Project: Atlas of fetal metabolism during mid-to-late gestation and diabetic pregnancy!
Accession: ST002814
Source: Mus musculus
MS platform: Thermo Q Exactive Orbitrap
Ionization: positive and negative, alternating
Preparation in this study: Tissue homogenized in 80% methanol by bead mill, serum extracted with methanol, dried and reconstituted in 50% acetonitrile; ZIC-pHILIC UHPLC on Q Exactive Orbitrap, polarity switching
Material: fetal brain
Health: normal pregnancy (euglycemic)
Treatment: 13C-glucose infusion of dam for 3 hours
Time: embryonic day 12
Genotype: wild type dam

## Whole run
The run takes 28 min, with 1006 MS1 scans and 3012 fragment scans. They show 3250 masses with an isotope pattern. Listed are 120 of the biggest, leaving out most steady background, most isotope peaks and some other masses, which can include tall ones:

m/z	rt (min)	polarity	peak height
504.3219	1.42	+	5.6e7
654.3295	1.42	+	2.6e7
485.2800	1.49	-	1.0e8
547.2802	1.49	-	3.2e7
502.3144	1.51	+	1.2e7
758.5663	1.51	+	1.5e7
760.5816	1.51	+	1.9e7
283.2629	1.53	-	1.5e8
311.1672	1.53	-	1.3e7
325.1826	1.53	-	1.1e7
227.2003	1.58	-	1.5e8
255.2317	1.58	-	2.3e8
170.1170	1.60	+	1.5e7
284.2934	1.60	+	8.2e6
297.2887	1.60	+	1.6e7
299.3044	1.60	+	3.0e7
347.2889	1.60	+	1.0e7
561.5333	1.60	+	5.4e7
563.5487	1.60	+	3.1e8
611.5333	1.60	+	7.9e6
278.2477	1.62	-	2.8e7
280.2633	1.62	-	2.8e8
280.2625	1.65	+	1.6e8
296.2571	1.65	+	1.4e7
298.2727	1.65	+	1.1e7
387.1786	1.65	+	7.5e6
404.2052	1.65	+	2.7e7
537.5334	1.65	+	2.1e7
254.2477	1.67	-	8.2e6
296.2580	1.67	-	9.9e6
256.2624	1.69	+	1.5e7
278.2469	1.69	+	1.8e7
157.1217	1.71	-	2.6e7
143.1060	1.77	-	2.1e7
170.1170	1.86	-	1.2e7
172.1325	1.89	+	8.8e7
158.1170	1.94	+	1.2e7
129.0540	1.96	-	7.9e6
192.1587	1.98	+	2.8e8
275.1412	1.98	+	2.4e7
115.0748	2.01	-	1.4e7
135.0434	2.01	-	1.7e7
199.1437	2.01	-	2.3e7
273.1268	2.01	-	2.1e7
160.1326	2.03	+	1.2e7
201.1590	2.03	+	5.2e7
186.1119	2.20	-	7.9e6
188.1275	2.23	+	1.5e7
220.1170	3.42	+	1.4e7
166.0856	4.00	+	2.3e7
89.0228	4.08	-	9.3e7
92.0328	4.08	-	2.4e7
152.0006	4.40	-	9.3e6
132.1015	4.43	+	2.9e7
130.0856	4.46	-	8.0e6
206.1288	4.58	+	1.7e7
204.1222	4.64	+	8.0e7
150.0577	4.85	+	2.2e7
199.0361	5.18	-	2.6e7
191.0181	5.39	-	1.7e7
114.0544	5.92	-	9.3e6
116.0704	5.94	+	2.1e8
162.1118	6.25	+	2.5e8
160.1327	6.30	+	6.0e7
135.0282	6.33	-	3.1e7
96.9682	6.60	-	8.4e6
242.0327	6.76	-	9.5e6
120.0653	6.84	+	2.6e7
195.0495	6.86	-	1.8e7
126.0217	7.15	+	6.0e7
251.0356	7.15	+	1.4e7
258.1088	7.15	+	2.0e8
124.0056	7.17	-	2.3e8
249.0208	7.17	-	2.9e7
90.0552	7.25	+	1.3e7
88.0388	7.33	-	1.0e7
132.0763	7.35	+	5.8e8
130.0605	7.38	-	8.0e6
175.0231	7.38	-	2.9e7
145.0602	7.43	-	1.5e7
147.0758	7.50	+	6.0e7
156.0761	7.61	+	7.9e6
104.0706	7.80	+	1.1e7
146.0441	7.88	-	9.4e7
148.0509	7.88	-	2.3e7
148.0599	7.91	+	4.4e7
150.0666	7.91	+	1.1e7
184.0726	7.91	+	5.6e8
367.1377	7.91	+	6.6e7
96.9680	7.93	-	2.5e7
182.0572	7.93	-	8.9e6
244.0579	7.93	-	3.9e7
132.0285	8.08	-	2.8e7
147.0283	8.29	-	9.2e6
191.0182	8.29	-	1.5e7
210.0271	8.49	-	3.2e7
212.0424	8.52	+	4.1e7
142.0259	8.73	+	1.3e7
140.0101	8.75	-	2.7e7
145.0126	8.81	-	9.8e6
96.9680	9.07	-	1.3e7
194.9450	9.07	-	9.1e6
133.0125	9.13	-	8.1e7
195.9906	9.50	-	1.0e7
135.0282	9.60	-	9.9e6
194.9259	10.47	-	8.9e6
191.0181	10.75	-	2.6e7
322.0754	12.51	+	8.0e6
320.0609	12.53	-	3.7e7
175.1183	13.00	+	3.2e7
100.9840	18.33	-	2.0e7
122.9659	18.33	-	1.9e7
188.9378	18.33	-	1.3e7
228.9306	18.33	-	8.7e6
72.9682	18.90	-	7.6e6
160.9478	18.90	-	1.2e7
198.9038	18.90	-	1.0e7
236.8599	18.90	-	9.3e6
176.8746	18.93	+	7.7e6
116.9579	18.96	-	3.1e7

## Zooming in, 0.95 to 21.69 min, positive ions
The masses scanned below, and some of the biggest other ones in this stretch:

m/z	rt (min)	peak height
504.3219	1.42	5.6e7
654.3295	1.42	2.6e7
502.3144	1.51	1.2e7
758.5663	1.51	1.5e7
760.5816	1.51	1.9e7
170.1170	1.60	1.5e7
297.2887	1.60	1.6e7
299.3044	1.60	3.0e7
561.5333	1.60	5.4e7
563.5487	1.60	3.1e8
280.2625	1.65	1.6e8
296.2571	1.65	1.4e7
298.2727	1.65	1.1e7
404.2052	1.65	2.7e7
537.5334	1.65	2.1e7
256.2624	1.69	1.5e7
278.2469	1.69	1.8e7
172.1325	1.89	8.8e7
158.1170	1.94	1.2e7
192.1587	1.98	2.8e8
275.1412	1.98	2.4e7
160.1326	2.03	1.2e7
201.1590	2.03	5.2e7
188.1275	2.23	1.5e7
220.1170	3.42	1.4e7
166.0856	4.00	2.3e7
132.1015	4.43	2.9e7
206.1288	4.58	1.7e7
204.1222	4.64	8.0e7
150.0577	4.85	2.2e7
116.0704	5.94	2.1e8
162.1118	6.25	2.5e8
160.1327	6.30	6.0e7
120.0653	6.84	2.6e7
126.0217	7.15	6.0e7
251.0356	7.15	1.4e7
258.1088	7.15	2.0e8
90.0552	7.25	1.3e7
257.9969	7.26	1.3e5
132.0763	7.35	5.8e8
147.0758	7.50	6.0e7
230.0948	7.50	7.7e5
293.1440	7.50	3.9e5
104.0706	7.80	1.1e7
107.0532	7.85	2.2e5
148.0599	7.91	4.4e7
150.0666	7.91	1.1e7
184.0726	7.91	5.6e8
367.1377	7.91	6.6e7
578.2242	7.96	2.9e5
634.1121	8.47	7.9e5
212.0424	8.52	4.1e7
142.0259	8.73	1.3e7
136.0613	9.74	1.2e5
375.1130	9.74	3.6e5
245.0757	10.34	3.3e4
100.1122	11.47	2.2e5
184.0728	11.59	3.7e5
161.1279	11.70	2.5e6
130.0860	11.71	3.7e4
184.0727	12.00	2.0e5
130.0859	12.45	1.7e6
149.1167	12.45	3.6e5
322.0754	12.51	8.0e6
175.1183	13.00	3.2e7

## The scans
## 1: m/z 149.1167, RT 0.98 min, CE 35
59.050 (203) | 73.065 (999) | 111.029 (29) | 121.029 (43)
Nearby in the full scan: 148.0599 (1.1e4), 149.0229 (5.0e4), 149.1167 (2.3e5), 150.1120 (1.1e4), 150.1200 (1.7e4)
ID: C7H17O3+; most likely C7H16O3 as [M+H]+. No structure assigned. Estimated probability 0.98. Likely class: Organooxygen compounds.
Peaks:
- 59.050 C3H7O+ (C4H10O2 lost)
- 73.065 C4H9O+ (C3H8O2 lost)
Ranked candidates for C7H16O3 [M+H]+:
- 1-(1-methoxypropan-2-yloxy)propan-2-ol, COCC(C)OCC(C)O 0.21
- 2-(2-methoxypropoxy)propan-1-ol, COC(C)COC(C)CO 0.03
- none of these 0.76

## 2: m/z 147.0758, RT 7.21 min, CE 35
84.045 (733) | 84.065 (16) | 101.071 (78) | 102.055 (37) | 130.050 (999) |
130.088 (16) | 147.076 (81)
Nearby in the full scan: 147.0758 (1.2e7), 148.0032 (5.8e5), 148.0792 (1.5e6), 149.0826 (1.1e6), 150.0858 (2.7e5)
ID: [M+H]+, C5H10N2O3, NC(=O)CCC(N)C(=O)O, Glutamine [level 2] Regioisomers cannot be ruled out by MS2. Compound class: Carboxylic acids and derivatives.
Peaks:
- 84.045 C4H6NO+ (CH5NO2 lost)
- 101.071 C4H9N2O+ (CH2O2 lost)
- 102.055 C4H8NO2+ (CH3NO lost)
- 130.050 C5H8NO3+ (NH3 lost)
- 147.076 precursor

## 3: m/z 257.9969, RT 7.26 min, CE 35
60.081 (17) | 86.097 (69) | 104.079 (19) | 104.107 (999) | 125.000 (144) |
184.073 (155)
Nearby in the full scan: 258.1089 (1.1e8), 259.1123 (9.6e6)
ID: Formula: undetermined. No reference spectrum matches. The spectrum may be mixed.

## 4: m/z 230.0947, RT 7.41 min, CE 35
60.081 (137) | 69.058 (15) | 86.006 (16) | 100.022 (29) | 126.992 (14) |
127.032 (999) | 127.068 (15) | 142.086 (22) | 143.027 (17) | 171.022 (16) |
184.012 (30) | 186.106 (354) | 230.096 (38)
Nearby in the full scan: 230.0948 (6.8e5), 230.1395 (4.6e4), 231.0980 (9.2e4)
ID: C9H15N3O2S, seen as [M+H]+. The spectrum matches Ergothioneine, C[N+](C)(C)C(Cc1c[nH]c(=S)[nH]1)C(=O)[O-] (MSI level 2). No standard was run, so an isomer is possible. Compound class: Organic acids and derivatives / Carboxylic acids and derivatives.
Peaks:
- 60.081 C3H10N+ protonated trimethylamine
- 86.006 C3H4NS+
- 100.022 C4H6NS+
- 127.032 C5H7N2S+
- 143.027 C5H7N2OS+ (C4H9NO lost)
- 171.022 C6H7N2O2S+ (C3H9N lost)
- 186.106 C8H16N3S+ (CO2 lost)
- 230.096 precursor

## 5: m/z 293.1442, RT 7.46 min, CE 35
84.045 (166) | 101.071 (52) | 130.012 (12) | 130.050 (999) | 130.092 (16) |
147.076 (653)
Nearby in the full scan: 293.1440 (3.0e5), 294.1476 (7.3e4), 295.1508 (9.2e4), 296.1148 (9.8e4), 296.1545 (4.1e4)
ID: This mass peaks at the same time as that of scan 2, and the two masses fit one molecule, C5H10N2O3, as [M+H]+ there and [2M+H]+ here. The ion is then C10H21N4O6+.
Peaks:
- 84.045 C4H6NO+
- 101.071 C4H9N2O+
- 130.050 C5H8NO3+
- 147.076 C5H11N2O3+

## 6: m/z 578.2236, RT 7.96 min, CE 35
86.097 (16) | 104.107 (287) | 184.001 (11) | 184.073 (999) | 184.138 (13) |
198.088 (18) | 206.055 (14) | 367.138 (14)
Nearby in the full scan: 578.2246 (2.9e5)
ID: Fragments with one fitting formula: 104.107 C5H14NO+. Commonly read as 104.107 (choline), though other structures fit. Ranked ion formulas (unconfirmed): C19H41NNaO17+, score 0.16; C23H43NNaO10P2+, score 0.08. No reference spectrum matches.

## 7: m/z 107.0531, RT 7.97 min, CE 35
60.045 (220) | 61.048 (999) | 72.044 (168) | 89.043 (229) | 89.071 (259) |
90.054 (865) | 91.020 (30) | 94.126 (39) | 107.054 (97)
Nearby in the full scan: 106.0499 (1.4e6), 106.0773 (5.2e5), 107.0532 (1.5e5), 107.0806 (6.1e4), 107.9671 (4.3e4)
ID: Best ion formula, uncertain: C3H8NO3+. The selected precursor is its M+1 isotope peak.

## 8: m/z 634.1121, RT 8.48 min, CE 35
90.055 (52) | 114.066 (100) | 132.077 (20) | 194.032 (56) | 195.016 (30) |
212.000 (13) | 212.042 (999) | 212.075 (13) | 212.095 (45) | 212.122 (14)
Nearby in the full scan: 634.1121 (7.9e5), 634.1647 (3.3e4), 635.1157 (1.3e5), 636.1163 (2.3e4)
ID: Ranked ion formulas (unconfirmed): C20H25N7O15P+, score 0.51. If right, neutral C20H24N7O15P, [M+H]+. Under C20H25N7O15P+: fragments: 212.042 C4H11N3O5P+, 194.032 C4H9N3O4P+, 114.066 C4H8N3O+, 90.055 C3H8NO2+. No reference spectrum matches.

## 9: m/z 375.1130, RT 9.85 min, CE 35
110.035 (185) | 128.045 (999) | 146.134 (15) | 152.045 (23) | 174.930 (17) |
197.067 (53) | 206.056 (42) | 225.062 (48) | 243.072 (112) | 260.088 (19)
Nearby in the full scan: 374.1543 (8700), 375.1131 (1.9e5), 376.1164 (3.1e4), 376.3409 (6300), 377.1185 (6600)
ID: Likely Nc1c(C(=O)NC(CC(=O)O)C(=O)O)ncn1C1OC(CO)C(O)C1O (C13H18N4O9, [M+H]+). Estimated probability 0.74. Likely class: Purine nucleosides.
Peaks:
- 110.035 C4H4N3O+
- 128.045 C4H6N3O2+
- 197.067 C7H9N4O3+
- 206.056 C9H8N3O3+
- 225.062 C8H9N4O4+
- 243.072 C8H11N4O5+ (piece *n1cnc(C(=O)NC(CC(=O)O)C(=O)O)c1N)
Ranked candidates for C13H18N4O9 [M+H]+:
- Nc1c(C(=O)NC(CC(=O)O)C(=O)O)ncn1C1OC(CO)C(O)C1O 0.74
- none of these 0.26

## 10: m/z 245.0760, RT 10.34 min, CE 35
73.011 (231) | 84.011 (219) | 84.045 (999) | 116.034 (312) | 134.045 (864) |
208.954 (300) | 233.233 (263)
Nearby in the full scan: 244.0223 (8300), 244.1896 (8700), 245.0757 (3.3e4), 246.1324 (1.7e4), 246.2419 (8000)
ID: Best ion formula, uncertain: C9H13N2O6+. Estimated probability 0.86. Likely class: Carboxylic acids and derivatives.
Peaks:
- 84.045 C4H6NO+
- 116.034 C4H6NO3+
- 134.045 C4H8NO4+
Ranked candidates for C9H12N2O6 [M+H]+:
- PyroGlu-Asp, O=C(O)CC(NC(=O)C1CCC(=O)N1)C(=O)O 0.16
- none of these 0.84

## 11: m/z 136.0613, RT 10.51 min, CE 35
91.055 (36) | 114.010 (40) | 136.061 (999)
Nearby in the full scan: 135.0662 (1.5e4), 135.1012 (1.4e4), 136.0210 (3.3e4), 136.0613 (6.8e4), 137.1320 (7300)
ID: Best ion formula, uncertain: C5H6N5+. Possibly formed in the source.

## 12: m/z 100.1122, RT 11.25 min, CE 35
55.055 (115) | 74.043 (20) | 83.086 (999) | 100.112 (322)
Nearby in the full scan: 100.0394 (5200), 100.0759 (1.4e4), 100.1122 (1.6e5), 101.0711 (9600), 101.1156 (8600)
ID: Composition C6H14N+; not identified further. A better scan would help confirm this. Estimated probability 0.98.
Peaks:
- 55.055 C4H7+ (C2H7N lost)
- 83.086 C6H11+ (NH3 lost)
- 100.112 precursor

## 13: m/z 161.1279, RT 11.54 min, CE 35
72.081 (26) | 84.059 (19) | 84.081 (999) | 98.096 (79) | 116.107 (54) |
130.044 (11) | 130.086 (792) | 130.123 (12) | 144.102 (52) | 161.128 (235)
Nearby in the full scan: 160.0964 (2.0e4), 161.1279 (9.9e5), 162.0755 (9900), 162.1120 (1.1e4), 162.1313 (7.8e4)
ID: [M+H]+, C7H16N2O2, CNCCCCC(N)C(=O)O, N-Methyllysine [level 2] Regioisomers cannot be ruled out by MS2. (Carboxylic acids and derivatives).
Peaks:
- 84.081 C5H10N+ (C2H7NO2 lost)
- 98.096 C6H12N+ (CH5NO2 lost)
- 116.107 C6H14NO+ (CH3NO lost)
- 130.086 C6H12NO2+ (CH5N lost)
- 144.102 C7H14NO2+ (NH3 lost)
- 161.128 precursor

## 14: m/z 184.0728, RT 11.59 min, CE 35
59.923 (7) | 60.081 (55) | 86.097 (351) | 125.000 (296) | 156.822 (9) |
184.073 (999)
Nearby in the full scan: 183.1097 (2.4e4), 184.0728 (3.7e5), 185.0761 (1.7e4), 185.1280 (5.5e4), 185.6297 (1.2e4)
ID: Best structure, with high confidence: Phosphocholine, C[N+](C)(C)CCOP(=O)([O-])O (C5H15NO4P, [M]+). Estimated probability 0.96.
Peaks:
- 60.081 C3H10N+ protonated trimethylamine
- 86.097 C5H12N+ (H3PO4 lost)
- 125.000 C2H6O4P+ (C3H9N lost)
- 184.073 precursor
Ranked candidates for C5H14NO4P [M]+:
- Phosphocholine, C[N+](C)(C)CCOP(=O)([O-])O 0.96
- none of these 0.04

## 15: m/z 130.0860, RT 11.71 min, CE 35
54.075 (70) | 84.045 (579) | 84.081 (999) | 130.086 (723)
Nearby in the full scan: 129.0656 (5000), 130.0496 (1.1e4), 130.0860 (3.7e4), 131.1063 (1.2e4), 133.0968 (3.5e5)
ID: Composition C6H12NO2+; not identified further. Estimated probability 1.00.
Peaks:
- 84.045 C4H6NO+ (C2H6O lost)
- 84.081 C5H10N+ (CH2O2 lost)
- 130.086 precursor

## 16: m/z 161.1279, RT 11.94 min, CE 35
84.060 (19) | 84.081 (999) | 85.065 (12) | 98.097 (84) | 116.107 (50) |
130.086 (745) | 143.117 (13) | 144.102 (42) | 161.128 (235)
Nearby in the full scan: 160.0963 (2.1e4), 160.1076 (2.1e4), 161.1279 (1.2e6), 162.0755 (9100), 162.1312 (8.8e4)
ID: Putatively N-Methyllysine (C7H16N2O2, [M+H]+): NC(CCCCNC)C(=O)O. (Organic acids and derivatives > Carboxylic acids and derivatives).
Peaks:
- 84.081 C5H10N+ (C2H7NO2 lost)
- 85.065 C5H9O+ (C2H8N2O lost)
- 98.097 C6H12N+ (CH5NO2 lost)
- 116.107 C6H14NO+ (CH3NO lost)
- 130.086 C6H12NO2+ (CH5N lost)
- 143.117 C7H15N2O+ (H2O lost)
- 144.102 C7H14NO2+ (NH3 lost)
- 161.128 precursor

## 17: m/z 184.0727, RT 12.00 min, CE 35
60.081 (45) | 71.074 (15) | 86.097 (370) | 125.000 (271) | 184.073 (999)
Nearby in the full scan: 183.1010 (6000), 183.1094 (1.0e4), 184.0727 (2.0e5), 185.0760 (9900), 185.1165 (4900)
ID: Best structure, with high confidence: Phosphocholine, C[N+](C)(C)CCOP(=O)([O-])O (C5H15NO4P, [M]+). Estimated probability 0.97.
Peaks:
- 60.081 C3H10N+ protonated trimethylamine
- 86.097 C5H12N+ (H3PO4 lost)
- 125.000 C2H6O4P+ (C3H9N lost)
- 184.073 precursor
Ranked candidates for C5H14NO4P [M]+:
- Phosphocholine, C[N+](C)(C)CCOP(=O)([O-])O 0.97
- none of these 0.03

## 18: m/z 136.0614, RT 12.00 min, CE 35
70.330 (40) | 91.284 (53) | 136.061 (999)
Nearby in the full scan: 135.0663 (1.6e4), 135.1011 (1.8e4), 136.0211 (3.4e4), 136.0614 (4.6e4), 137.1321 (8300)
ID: Composition C5H6N5+; not identified further. Possibly formed in the source.

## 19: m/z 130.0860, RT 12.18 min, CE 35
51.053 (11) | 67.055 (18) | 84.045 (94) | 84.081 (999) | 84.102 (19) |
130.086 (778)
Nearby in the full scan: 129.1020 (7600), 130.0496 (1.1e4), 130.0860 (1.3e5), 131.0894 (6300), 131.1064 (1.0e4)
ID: C6H12NO2+; most likely C6H11NO2 as [M+H]+. No structure assigned. Estimated probability 0.98. Likely class: Carboxylic acids and derivatives.
Peaks:
- 84.045 C4H6NO+ (C2H6O lost)
- 84.081 C5H10N+ (CH2O2 lost)
- 130.086 precursor
Ranked candidates for C6H11NO2 [M+H]+:
- Pipecolic acid, O=C(O)C1CCCCN1 0.31
- none of these 0.69

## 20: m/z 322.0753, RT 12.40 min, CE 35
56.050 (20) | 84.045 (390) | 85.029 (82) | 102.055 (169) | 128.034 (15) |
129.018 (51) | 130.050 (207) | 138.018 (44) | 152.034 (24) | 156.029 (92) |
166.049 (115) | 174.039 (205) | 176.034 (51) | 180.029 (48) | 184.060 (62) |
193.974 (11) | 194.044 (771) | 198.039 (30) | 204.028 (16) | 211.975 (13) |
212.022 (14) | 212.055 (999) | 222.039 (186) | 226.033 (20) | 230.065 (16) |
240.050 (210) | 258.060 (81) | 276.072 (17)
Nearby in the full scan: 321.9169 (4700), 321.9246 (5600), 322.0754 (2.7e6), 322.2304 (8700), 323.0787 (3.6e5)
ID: C11H16NO10+; most likely C11H15NO10 as [M+H]+. No structure assigned. Estimated probability 1.00. Likely class: Carboxylic acids and derivatives.
Peaks:
- 84.045 C4H6NO+
- 85.029 C4H5O2+
- 102.055 C4H8NO2+
- 129.018 C5H5O4+
- 130.050 C5H8NO3+
- 138.018 C6H4NO3+
- 156.029 C6H6NO4+
- 166.049 C8H8NO3+
- 174.039 C6H8NO5+
- 176.034 C9H6NO3+
- 180.029 C8H6NO4+
- 184.060 C8H10NO4+
- 194.044 C9H8NO4+
- 212.055 C9H10NO5+
- 222.039 C10H8NO5+
- 240.050 C10H10NO6+
- 258.060 C10H12NO7+ (CH2O2 + H2O lost)

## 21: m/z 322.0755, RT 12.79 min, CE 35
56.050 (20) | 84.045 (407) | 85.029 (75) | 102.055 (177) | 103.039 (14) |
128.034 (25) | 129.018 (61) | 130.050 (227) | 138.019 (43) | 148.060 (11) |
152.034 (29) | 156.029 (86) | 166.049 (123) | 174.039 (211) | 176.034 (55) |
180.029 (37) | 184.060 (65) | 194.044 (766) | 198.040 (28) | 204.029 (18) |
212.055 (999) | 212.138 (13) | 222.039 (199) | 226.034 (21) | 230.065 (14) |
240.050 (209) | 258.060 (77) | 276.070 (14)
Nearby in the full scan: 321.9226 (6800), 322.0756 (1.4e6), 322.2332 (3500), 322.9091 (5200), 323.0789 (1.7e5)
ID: C11H16NO10+; most likely C11H15NO10 as [M+H]+. No structure assigned. Estimated probability 1.00. Likely class: Carboxylic acids and derivatives.
Peaks:
- 84.045 C4H6NO+
- 85.029 C4H5O2+
- 102.055 C4H8NO2+
- 129.018 C5H5O4+
- 130.050 C5H8NO3+
- 138.019 C6H4NO3+
- 156.029 C6H6NO4+
- 166.049 C8H8NO3+
- 174.039 C6H8NO5+
- 176.034 C9H6NO3+
- 184.060 C8H10NO4+
- 194.044 C9H8NO4+
- 212.055 C9H10NO5+
- 222.039 C10H8NO5+
- 240.050 C10H10NO6+
- 258.060 C10H12NO7+ (CH2O2 + H2O lost)

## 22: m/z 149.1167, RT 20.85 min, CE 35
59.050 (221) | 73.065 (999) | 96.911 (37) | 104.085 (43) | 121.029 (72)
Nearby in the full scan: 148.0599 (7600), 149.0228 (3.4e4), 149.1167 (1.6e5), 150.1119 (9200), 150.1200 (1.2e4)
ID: C7H17O3+; most likely C7H16O3 as [M+H]+. No structure assigned. Estimated probability 0.98. Likely class: Organooxygen compounds.
Peaks:
- 59.050 C3H7O+ (C4H10O2 lost)
- 73.065 C4H9O+ (C3H8O2 lost)
Ranked candidates for C7H16O3 [M+H]+:
- 1-(1-methoxypropan-2-yloxy)propan-2-ol, COCC(C)OCC(C)O 0.21
- 2-(2-methoxypropoxy)propan-1-ol, COC(C)COC(C)CO 0.03
- none of these 0.76

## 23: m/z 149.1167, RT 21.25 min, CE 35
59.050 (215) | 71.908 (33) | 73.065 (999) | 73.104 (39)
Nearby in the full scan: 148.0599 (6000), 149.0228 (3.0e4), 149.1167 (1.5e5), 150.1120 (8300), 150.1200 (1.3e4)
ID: Composition C7H17O3+; not identified further. Estimated probability 0.99. Likely class: Organooxygen compounds.
Peaks:
- 59.050 C3H7O+ (C4H10O2 lost)
- 73.065 C4H9O+ (C3H8O2 lost)

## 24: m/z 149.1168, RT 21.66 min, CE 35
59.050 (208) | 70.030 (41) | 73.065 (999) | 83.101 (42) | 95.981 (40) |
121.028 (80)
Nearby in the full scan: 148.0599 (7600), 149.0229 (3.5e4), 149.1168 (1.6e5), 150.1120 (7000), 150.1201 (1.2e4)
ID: C7H17O3+; most likely C7H16O3 as [M+H]+. No structure assigned. Estimated probability 0.98. Likely class: Organooxygen compounds.
Peaks:
- 59.050 C3H7O+ (C4H10O2 lost)
- 73.065 C4H9O+ (C3H8O2 lost)
Ranked candidates for C7H16O3 [M+H]+:
- 1-(1-methoxypropan-2-yloxy)propan-2-ol, COCC(C)OCC(C)O 0.21
- 2-(2-methoxypropoxy)propan-1-ol, COC(C)COC(C)CO 0.03
- none of these 0.76

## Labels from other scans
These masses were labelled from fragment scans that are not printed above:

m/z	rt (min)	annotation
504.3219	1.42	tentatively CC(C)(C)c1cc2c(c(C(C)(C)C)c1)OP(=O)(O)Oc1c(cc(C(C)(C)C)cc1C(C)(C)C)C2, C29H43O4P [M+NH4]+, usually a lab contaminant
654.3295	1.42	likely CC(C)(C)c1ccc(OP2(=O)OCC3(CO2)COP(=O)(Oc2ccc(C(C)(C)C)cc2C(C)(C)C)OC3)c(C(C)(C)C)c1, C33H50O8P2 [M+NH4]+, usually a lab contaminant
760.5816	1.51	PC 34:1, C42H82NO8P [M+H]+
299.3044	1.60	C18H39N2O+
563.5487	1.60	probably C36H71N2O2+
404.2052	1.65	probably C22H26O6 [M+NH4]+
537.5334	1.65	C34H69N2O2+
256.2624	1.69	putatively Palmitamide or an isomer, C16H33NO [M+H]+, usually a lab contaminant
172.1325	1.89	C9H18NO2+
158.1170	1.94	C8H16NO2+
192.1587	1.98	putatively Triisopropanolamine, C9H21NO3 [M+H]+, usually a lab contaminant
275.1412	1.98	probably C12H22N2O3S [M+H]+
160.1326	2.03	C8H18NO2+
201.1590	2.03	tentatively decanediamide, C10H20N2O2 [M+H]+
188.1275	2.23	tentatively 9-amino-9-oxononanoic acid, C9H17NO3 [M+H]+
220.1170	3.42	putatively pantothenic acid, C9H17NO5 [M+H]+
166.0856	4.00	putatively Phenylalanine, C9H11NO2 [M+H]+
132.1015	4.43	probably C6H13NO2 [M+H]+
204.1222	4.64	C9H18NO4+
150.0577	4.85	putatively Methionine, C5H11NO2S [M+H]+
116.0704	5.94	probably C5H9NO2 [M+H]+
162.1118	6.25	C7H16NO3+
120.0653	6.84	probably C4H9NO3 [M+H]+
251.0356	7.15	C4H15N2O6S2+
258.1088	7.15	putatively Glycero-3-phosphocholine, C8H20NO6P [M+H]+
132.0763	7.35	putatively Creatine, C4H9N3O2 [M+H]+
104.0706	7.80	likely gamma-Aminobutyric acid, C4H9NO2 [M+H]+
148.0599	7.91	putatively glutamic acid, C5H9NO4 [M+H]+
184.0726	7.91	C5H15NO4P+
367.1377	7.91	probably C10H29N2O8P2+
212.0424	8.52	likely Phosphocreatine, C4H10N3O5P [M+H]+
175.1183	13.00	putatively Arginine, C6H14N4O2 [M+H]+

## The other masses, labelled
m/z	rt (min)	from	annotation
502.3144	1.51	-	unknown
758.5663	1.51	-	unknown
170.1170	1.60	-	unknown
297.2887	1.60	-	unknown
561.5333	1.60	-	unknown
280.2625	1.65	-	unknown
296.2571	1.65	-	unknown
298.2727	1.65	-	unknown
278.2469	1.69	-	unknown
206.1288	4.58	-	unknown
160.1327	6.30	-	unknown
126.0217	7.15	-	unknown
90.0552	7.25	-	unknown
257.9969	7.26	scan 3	unknown
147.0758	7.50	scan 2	putatively Glutamine, C5H10N2O3 [M+H]+
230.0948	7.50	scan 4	putatively Ergothioneine, C9H15N3O2S [M+H]+
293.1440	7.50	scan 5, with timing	probably [2M+H]+ of the molecule that gives 147.0758 (putatively Glutamine)
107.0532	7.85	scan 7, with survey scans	probably an isotope peak of 106.0499
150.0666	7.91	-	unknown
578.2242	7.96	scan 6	unknown
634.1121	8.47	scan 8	unknown
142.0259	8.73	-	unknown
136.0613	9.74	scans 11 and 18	tentatively C5H6N5+
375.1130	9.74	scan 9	likely Nc1c(C(=O)NC(CC(=O)O)C(=O)O)ncn1C1OC(CO)C(O)C1O, C13H18N4O9 [M+H]+
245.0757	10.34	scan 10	tentatively C9H13N2O6+
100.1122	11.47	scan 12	probably C6H14N+
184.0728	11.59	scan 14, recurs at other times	Phosphocholine, C5H15NO4P [M]+ (perhaps background, or a peak's tail)
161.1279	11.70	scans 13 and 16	putatively N-Methyllysine, C7H16N2O2 [M+H]+
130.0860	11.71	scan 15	C6H12NO2+
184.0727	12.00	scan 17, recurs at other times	Phosphocholine, C5H15NO4P [M]+ (perhaps background, or a peak's tail)
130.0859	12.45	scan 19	probably C6H11NO2 [M+H]+
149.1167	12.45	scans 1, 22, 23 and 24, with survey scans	probably an isotope peak of 147.1122, and not the ion that its scan alone suggests
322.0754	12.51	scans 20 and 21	probably C11H15NO10 [M+H]+

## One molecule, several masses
- At 7.50 min, 2 masses probably come from one molecule, putatively Glutamine (C5H10N2O3): 147.0758 [M+H]+ and 293.1440 [2M+H]+.